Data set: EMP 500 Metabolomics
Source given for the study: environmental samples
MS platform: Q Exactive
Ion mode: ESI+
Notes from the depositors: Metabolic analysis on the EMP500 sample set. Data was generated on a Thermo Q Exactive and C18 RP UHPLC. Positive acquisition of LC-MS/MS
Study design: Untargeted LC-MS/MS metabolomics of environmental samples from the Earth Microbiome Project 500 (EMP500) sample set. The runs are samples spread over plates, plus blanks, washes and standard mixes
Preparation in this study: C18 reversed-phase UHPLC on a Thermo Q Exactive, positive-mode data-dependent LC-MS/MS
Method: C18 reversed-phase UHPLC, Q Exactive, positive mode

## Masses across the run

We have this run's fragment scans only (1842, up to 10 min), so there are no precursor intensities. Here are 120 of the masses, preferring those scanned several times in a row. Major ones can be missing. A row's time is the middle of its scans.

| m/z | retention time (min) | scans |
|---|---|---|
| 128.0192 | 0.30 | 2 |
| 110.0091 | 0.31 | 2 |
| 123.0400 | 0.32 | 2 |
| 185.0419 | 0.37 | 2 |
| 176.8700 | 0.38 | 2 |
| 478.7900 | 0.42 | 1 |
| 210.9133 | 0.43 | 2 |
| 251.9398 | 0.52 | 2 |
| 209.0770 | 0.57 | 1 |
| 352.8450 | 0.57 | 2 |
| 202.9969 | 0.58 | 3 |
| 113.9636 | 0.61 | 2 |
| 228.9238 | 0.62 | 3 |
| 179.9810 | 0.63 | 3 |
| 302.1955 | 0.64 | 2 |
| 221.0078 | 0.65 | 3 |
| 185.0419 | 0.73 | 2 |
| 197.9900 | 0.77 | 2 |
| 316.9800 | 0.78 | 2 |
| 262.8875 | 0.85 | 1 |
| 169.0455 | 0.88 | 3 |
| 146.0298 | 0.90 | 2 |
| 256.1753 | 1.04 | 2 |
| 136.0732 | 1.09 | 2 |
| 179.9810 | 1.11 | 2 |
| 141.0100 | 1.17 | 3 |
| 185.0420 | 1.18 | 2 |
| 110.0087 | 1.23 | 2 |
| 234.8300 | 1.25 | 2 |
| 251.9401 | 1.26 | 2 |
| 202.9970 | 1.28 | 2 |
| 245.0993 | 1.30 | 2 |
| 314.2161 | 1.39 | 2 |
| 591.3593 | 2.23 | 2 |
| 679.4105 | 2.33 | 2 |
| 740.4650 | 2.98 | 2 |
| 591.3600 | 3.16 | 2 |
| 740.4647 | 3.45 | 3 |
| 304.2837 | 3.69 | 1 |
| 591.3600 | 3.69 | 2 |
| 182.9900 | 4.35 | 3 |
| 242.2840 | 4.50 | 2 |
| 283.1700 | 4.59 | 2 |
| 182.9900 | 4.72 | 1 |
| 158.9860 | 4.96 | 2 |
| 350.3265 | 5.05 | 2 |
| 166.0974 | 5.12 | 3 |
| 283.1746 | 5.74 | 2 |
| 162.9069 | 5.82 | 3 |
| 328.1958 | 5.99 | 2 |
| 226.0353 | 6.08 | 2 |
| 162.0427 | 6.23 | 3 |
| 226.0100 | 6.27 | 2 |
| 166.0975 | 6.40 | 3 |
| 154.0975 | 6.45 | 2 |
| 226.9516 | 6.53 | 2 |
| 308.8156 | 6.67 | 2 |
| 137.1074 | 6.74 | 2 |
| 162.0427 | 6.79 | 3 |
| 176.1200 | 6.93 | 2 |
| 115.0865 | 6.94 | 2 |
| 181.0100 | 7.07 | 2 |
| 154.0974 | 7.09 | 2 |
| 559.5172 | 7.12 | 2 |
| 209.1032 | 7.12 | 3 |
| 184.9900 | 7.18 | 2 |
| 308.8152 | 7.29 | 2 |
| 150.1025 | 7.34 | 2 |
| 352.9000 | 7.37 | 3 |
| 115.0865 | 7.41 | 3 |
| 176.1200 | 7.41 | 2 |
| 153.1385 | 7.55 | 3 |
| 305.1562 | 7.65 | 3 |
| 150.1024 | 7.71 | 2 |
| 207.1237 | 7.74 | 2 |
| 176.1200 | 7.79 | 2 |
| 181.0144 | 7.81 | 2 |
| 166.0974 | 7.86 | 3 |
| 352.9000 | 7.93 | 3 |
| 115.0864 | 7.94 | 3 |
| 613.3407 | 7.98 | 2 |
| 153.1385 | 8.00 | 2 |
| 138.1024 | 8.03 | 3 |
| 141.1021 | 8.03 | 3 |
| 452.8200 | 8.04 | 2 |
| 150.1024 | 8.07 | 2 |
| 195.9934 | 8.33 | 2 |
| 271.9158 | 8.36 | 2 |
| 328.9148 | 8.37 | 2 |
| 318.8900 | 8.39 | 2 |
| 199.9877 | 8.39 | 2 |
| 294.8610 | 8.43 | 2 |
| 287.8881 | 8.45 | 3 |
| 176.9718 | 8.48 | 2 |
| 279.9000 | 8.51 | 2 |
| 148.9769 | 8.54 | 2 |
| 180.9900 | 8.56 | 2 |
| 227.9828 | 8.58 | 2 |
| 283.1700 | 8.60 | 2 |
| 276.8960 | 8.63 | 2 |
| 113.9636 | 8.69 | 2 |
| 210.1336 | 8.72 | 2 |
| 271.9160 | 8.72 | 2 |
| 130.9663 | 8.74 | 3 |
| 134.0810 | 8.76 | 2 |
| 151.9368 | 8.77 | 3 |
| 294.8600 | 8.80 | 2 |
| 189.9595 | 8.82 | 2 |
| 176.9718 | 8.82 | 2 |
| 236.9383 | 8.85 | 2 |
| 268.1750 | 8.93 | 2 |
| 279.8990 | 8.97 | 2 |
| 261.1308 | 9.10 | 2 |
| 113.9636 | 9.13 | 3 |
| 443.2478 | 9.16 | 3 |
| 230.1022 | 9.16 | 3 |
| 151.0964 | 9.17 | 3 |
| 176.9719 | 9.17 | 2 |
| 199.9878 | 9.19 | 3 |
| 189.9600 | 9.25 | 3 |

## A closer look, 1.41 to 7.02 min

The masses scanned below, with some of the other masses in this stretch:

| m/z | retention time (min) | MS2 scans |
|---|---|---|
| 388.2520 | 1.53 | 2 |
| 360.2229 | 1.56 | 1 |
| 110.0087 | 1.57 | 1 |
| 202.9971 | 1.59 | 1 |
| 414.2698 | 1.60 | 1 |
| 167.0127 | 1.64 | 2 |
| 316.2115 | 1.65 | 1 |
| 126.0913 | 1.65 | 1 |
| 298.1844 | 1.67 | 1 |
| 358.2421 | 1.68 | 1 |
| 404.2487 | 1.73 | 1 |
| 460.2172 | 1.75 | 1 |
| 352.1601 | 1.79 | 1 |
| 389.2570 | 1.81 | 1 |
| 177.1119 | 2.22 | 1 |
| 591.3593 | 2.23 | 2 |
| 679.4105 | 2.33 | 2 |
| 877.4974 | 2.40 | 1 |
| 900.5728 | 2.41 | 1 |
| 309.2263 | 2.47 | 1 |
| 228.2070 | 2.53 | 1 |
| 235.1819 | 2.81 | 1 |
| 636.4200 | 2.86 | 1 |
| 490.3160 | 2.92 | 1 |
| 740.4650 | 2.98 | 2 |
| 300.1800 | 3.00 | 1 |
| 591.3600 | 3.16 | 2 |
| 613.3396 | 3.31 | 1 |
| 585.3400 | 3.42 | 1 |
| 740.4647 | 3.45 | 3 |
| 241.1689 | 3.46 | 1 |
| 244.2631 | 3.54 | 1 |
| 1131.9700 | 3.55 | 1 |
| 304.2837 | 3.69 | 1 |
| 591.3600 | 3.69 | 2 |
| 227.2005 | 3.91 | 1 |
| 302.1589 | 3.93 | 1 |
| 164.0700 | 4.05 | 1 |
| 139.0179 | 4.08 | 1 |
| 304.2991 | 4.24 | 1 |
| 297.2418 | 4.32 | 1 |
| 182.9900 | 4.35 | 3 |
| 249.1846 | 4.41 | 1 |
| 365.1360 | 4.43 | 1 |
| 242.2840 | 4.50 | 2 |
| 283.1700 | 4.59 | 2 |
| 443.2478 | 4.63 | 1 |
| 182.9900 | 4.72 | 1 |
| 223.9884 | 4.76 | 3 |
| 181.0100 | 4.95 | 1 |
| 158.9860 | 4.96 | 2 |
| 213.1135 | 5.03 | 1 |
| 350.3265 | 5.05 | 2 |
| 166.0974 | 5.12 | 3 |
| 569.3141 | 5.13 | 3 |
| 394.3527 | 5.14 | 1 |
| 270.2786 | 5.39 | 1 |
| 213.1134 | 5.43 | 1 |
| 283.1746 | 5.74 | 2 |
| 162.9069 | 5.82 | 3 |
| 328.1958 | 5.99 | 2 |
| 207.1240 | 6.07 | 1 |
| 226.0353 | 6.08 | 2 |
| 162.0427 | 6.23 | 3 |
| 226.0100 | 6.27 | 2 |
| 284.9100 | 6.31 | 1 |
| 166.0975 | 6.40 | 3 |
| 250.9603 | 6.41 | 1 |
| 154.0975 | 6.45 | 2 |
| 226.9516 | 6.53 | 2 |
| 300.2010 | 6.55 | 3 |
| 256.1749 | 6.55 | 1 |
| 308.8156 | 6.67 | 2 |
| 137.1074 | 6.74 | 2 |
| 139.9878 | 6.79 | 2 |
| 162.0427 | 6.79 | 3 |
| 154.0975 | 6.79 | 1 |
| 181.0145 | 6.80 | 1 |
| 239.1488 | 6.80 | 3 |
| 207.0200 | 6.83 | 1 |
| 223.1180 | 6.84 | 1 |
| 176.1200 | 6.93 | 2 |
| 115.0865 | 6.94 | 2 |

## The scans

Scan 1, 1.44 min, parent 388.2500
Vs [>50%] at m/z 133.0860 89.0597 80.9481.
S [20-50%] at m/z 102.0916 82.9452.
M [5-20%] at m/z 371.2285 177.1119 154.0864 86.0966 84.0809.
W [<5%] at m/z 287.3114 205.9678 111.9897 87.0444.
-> Small ions: 154.0864 C8H12NO2+, 102.0916 C5H12NO+, 89.0597 C4H9O2+, 86.0966 C5H12N+, 84.0809 C5H10N+.

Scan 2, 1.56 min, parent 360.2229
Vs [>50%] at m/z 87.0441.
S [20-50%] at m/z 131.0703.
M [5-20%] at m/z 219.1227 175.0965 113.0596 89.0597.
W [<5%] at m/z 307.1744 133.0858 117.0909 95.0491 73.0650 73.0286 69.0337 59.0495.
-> Ion formula C14H34NO9+; adduct and structure open. This ion alone may not settle the call. (p = 0.91).
Peak formulas, by exact mass:
- 87.0441 = C4H7O2+
- 89.0597 = C4H9O2+
- 113.0596 = C6H9O2+
- 131.0703 = C6H11O3+
- 175.0965 = C8H15O4+
- 307.1744 = C14H27O7+ (2 H2O + NH3 lost)

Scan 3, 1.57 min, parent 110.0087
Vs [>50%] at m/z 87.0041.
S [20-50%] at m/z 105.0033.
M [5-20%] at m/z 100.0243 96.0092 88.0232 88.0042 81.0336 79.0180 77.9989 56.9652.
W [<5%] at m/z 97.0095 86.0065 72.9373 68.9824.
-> Probably not a sample metabolite as such: magnesium adduct ion, MgC3H4NO2+. (p = 0.94)

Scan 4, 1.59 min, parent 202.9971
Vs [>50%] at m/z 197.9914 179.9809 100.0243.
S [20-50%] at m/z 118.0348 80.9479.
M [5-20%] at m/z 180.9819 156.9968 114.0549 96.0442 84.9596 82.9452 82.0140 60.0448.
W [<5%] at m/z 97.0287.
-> Probably not a sample metabolite as such: magnesium adduct ion, MgC4H7N2O4S+. (p = 0.50)

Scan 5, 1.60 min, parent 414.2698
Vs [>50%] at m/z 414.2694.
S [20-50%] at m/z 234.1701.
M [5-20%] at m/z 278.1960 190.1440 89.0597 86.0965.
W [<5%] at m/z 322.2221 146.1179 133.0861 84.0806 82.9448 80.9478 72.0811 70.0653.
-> The ion is best explained as C18H40NO9+.
Peak formulas, by exact mass:
- 70.0653 = C4H8N+
- 72.0811 = C4H10N+
- 84.0806 = C5H10N+
- 86.0965 = C5H12N+
- 89.0597 = C4H9O2+
- 146.1179 = C7H16NO2+
- 190.1440 = C9H20NO3+
- 234.1701 = C11H24NO4+ (C7H16O5 lost)
- 278.1960 = C13H28NO5+ (C5H12O4 lost)
- 322.2221 = C15H32NO6+ (C3H8O3 lost)
- 414.2694 = C18H40NO9+ precursor

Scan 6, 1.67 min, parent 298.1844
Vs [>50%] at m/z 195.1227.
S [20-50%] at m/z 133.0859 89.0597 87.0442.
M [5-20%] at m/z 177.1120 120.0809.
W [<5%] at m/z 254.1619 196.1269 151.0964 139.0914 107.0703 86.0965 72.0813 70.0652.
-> Small ions: 120.0809 C8H10N+, 89.0597 C4H9O2+, 87.0442 C4H7O2+.

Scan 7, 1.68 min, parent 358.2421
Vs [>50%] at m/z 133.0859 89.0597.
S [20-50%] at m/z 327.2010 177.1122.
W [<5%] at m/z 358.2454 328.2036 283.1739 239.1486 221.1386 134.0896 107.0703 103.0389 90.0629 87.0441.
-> Ion C15H36NO8+, likely [M+NH4]+ of C15H32O8; structure open. (p = 0.96).
Peak formulas, by exact mass:
- 89.0597 = C4H9O2+
- 177.1122 = C8H17O4+
- 327.2010 = C14H31O8+ (CH5N lost)
- 358.2454 = C15H36NO8+ precursor

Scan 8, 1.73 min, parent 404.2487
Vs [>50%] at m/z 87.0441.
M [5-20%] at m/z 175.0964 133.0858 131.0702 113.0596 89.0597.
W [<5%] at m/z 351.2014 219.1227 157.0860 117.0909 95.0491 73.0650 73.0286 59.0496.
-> Ion formula C16H38NO10+; adduct and structure open. This ion alone may not settle the call. (p = 0.94).
Peak formulas, by exact mass:
- 73.0286 = C3H5O2+
- 87.0441 = C4H7O2+
- 89.0597 = C4H9O2+
- 113.0596 = C6H9O2+
- 131.0702 = C6H11O3+
- 175.0964 = C8H15O4+

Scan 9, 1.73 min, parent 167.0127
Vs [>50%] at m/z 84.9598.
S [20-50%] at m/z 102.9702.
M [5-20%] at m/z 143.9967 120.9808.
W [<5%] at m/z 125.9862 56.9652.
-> Probably not a sample metabolite as such: calcium adduct ion, CaC5H7N2O2+. (p = 0.89)

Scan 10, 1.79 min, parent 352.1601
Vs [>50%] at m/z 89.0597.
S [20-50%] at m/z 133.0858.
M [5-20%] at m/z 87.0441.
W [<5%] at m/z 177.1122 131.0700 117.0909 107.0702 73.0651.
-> Ion formula C14H26NO9+; adduct and structure open. (p = 0.90).
Peak formulas, by exact mass:
- 87.0441 = C4H7O2+
- 89.0597 = C4H9O2+
- 177.1122 = C8H17O4+ (C6H9NO5 lost)

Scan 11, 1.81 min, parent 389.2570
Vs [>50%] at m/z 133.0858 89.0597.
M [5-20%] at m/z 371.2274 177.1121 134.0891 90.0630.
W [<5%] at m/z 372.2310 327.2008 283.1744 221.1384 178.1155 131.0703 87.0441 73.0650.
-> Likely Octaethylene glycol, OCCOCCOCCOCCOCCOCCOCCOCCO (C16H34O9, [M+NH4]+). (p = 0.84) Class: Organooxygen compounds. The selected precursor is its M+1 isotope peak.

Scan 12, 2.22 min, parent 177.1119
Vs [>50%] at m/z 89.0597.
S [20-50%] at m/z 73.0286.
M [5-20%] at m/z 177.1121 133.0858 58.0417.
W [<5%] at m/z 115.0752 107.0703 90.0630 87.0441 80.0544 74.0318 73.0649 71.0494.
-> Ion formula C8H17O4+; adduct and structure open. (p = 1.00).
Peak formulas, by exact mass:
- 73.0286 = C3H5O2+ (C5H12O2 lost)
- 89.0597 = C4H9O2+ (C4H8O2 lost)
- 177.1121 = C8H17O4+ precursor

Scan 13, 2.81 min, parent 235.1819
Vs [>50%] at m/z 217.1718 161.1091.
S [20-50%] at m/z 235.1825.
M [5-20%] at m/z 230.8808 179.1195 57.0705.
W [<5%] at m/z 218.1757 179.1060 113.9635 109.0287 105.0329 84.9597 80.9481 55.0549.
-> Ion C12H28O2P+, likely [M+H]+ of C12H27O2P; structure open. (p = 0.79).
Peak formulas, by exact mass:
- 179.1195 = C8H20O2P+ (C4H8 lost)
- 235.1825 = C12H28O2P+ precursor

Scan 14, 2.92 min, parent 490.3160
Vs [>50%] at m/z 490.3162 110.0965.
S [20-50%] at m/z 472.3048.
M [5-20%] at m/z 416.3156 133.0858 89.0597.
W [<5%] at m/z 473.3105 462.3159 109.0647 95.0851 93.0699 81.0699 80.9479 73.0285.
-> Ion formula C28H44NO6+; adduct and structure open. (p = 1.00).
Peak formulas, by exact mass:
- 110.0965 = C7H12N+
- 416.3156 = C26H42NO3+ (C2H2O3 lost)
- 472.3048 = C28H42NO5+ (H2O lost)
- 490.3162 = C28H44NO6+ precursor

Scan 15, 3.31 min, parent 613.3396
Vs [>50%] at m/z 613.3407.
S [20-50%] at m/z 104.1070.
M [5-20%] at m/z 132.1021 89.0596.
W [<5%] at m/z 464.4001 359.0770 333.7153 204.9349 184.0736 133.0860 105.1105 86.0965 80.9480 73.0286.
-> Ion formula C26H54NaO14+; adduct and structure open. This ion alone may not settle the call.

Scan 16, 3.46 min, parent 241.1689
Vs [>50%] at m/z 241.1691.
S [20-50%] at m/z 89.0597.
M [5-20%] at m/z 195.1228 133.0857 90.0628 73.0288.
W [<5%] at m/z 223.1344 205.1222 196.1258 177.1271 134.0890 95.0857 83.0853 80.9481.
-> Small ions: 95.0857 C7H11+, 83.0853 C6H11+.

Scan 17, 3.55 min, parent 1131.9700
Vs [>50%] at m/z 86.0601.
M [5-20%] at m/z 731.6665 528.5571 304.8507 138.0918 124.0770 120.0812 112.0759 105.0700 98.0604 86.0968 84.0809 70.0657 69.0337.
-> Small ions: 138.0918 C8H12NO+, 120.0812 C8H10N+, 112.0759 C6H10NO+, 105.0700 C8H9+, 98.0604 C5H8NO+, 86.0968 C5H12N+, 86.0601 C4H8NO+, 84.0809 C5H10N+, 69.0337 C4H5O+.

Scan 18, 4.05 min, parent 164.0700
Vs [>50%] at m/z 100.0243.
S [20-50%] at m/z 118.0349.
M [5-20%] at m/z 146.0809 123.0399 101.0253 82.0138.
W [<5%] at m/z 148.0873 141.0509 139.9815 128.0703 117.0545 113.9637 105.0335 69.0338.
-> Tentative composition C9H10NO2+. Possibly formed in the source. Much of the strong signal is not assigned to this ion.

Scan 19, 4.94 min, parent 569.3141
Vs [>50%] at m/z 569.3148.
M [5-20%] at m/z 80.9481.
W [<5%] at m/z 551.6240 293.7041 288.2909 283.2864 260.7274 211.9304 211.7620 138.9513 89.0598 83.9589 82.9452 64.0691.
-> Tentative composition C24H50NaO13+. A better scan would help confirm this.

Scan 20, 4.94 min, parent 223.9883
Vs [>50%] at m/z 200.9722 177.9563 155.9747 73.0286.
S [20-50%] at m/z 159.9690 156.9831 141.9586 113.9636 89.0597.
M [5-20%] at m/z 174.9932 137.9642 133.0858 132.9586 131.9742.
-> Reads as inorganic or metal-containing ion. (p = 0.80)

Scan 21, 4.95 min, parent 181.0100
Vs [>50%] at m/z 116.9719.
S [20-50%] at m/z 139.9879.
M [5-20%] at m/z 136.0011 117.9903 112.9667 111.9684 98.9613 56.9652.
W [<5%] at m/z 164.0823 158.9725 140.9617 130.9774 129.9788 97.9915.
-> Reads as inorganic or metal-containing ion. (p = 0.80)

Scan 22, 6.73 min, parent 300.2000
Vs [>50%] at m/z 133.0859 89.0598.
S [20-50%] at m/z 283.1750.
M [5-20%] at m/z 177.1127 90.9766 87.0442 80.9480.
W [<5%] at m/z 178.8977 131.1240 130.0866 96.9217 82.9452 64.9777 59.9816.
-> Small ions: 89.0598 C4H9O2+, 87.0442 C4H7O2+.

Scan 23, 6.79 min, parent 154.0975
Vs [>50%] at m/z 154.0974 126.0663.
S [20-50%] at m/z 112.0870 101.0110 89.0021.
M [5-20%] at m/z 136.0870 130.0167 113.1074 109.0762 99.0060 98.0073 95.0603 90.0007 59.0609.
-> Ion C7H12N3O+, likely [M+H]+ of C7H11N3O; structure open. (p = 0.85).
Peak formulas, by exact mass:
- 59.0609 = C2H7N2+ (C5H5NO lost)
- 95.0603 = C5H7N2+ (C2H5NO lost)
- 109.0762 = C6H9N2+ (CH3NO lost)
- 112.0870 = C5H10N3+ (C2H2O lost)
- 126.0663 = C5H8N3O+ (C2H4 lost)
- 136.0870 = C7H10N3+ (H2O lost)
- 154.0974 = C7H12N3O+ precursor
Ranked candidates for C7H11N3O [M+H]+:
- N-Acetylhistamine, CC(=O)NCCc1c[nH]cn1 (0.34)
- none of these (0.66)

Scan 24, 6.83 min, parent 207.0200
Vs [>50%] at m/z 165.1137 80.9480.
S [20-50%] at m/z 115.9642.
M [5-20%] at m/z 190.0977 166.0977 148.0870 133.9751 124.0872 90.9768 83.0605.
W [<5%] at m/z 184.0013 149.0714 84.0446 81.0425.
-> No confident match or formula.

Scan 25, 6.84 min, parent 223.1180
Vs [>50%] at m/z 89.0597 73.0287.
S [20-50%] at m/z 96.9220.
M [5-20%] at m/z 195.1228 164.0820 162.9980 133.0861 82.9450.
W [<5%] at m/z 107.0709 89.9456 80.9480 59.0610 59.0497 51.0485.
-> Tentatively 2-[2-[2-(2-hydroxyethoxy)ethoxy]ethoxy]ethyl formate, O=COCCOCCOCCOCCO (C9H18O6, [M+H]+). (p = 0.52). Class: Carboxylic acids and derivatives.
Peak formulas, by exact mass:
- 73.0287 = C3H5O2+ (C6H14O4 lost)
- 89.0597 = C4H9O2+ (C5H10O4 lost)
- 195.1228 = C8H19O5+ (CO lost)
Ranked candidates for C9H18O6 [M+H]+:
- 2-[2-[2-(2-hydroxyethoxy)ethoxy]ethoxy]ethyl formate, O=COCCOCCOCCOCCO (0.52)
- none of these (0.48)

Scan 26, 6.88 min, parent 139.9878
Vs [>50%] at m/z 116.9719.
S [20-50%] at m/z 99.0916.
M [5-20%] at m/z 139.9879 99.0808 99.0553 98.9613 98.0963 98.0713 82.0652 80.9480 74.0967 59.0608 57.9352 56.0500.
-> Probably not a sample metabolite as such: nickel adduct ion, NiC4H6N2+. (p = 0.60)

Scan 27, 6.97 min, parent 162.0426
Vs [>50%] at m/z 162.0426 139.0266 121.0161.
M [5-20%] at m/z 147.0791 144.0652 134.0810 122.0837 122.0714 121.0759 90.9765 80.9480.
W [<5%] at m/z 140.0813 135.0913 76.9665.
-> Unassigned.

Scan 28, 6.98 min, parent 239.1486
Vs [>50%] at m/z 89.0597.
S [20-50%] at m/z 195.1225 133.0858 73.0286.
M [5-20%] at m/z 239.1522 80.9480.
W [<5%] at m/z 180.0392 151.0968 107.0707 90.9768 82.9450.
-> Likely pentaethylene glycol, OCCOCCOCCOCCOCCO (C10H22O6, [M+H]+). (p = 0.87). Class: Organooxygen compounds.
Peak formulas, by exact mass:
- 73.0286 = C3H5O2+
- 89.0597 = C4H9O2+ from *CCOCCO
- 195.1225 = C8H19O5+ (C2H4O lost)
Ranked candidates for C10H22O6 [M+H]+:
- pentaethylene glycol, OCCOCCOCCOCCOCCO (0.87)
- none of these (0.13)

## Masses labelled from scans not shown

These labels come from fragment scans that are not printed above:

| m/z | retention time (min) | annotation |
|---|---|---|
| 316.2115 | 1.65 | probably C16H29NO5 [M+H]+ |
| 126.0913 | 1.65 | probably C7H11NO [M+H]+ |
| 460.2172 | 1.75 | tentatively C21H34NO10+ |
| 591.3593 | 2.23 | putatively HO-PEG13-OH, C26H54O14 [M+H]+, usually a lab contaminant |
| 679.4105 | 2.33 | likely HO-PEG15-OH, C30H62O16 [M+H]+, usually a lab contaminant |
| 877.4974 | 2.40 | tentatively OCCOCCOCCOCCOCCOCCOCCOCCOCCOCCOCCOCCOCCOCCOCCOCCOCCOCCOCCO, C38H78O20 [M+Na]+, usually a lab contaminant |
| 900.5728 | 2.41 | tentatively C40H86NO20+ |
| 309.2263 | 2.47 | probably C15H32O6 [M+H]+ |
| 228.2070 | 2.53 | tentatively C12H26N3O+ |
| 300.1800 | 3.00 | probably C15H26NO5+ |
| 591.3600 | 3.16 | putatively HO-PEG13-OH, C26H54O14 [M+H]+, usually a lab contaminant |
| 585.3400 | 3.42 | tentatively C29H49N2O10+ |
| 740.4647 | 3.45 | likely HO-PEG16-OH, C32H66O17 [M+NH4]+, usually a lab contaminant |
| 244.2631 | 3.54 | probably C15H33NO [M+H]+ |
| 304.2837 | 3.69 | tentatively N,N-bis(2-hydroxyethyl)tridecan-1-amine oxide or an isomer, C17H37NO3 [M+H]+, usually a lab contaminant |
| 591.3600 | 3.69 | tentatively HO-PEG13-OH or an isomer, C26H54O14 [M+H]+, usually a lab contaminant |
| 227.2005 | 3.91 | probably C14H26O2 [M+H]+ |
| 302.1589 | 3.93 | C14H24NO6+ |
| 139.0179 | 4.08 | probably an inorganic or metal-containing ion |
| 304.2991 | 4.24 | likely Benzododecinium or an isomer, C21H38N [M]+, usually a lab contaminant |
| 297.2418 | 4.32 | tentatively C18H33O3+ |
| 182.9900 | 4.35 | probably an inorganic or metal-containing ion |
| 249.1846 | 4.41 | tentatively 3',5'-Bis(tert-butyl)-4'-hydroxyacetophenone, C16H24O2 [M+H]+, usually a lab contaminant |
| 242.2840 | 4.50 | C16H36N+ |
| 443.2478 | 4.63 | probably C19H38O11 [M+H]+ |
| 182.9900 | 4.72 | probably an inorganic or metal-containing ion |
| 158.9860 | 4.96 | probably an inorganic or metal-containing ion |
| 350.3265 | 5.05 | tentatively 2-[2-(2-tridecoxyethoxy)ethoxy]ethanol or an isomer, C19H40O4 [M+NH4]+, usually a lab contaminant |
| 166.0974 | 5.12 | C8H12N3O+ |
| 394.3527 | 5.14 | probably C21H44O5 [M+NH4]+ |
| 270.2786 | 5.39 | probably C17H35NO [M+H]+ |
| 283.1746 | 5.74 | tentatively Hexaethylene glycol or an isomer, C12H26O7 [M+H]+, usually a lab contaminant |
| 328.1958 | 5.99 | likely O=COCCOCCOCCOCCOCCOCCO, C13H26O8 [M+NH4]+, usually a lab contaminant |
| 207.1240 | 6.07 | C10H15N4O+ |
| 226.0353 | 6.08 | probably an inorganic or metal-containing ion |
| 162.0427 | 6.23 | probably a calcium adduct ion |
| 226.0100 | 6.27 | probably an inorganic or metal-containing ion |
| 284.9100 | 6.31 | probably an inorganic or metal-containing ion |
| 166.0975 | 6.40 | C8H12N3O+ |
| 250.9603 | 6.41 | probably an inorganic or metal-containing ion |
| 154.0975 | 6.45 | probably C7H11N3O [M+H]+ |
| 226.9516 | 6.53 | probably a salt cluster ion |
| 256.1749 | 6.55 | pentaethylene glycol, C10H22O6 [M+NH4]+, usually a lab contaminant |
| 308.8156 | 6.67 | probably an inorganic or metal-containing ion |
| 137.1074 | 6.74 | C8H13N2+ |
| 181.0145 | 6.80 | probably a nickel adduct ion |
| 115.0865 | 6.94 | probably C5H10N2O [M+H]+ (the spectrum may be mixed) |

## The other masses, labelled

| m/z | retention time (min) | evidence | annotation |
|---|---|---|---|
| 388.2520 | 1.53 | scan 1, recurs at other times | unassigned (perhaps background, or a peak's tail) |
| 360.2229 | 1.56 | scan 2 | probably C14H34NO9+ |
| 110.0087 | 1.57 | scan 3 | probably a magnesium adduct ion |
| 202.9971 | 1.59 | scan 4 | probably a magnesium adduct ion |
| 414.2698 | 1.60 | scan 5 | C18H40NO9+ |
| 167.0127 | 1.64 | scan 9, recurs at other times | probably a calcium adduct ion (perhaps background, or a peak's tail) |
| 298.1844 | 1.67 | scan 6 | unassigned |
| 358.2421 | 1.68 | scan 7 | probably C15H32O8 [M+NH4]+ |
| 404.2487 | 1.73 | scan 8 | probably C16H38NO10+ |
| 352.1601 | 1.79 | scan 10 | C14H26NO9+ |
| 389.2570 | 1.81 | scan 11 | perhaps an isotope peak of C16H38NO9+ |
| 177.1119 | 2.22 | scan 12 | C8H17O4+ |
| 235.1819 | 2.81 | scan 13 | probably C12H27O2P [M+H]+ |
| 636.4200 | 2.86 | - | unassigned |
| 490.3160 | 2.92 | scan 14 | C28H44NO6+ |
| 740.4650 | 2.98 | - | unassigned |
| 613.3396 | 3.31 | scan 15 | probably C26H54NaO14+ |
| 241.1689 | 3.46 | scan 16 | unassigned |
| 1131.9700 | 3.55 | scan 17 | unassigned |
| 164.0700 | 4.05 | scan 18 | tentatively C9H10NO2+ (the spectrum may be mixed) |
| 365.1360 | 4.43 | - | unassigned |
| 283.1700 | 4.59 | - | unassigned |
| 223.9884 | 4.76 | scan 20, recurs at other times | probably an inorganic or metal-containing ion (perhaps background, or a peak's tail) |
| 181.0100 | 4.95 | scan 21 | probably an inorganic or metal-containing ion |
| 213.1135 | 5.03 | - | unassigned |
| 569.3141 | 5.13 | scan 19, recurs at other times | tentatively C24H50NaO13+ (perhaps background, or a peak's tail) |
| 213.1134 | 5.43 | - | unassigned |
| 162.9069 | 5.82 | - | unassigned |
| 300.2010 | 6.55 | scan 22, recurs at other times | unassigned (perhaps background, or a peak's tail) |
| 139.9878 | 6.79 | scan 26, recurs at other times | probably a nickel adduct ion (perhaps background, or a peak's tail) |
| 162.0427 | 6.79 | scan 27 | unassigned |
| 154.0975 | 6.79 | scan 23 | probably C7H11N3O [M+H]+ |
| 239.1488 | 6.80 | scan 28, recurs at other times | likely pentaethylene glycol, C10H22O6 [M+H]+, usually a lab contaminant (perhaps background, or a peak's tail) |
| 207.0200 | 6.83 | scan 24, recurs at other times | unassigned (perhaps background, or a peak's tail) |
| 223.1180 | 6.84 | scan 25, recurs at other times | tentatively 2-[2-[2-(2-hydroxyethoxy)ethoxy]ethoxy]ethyl formate, C9H18O6 [M+H]+, usually a lab contaminant (perhaps background, or a peak's tail) |
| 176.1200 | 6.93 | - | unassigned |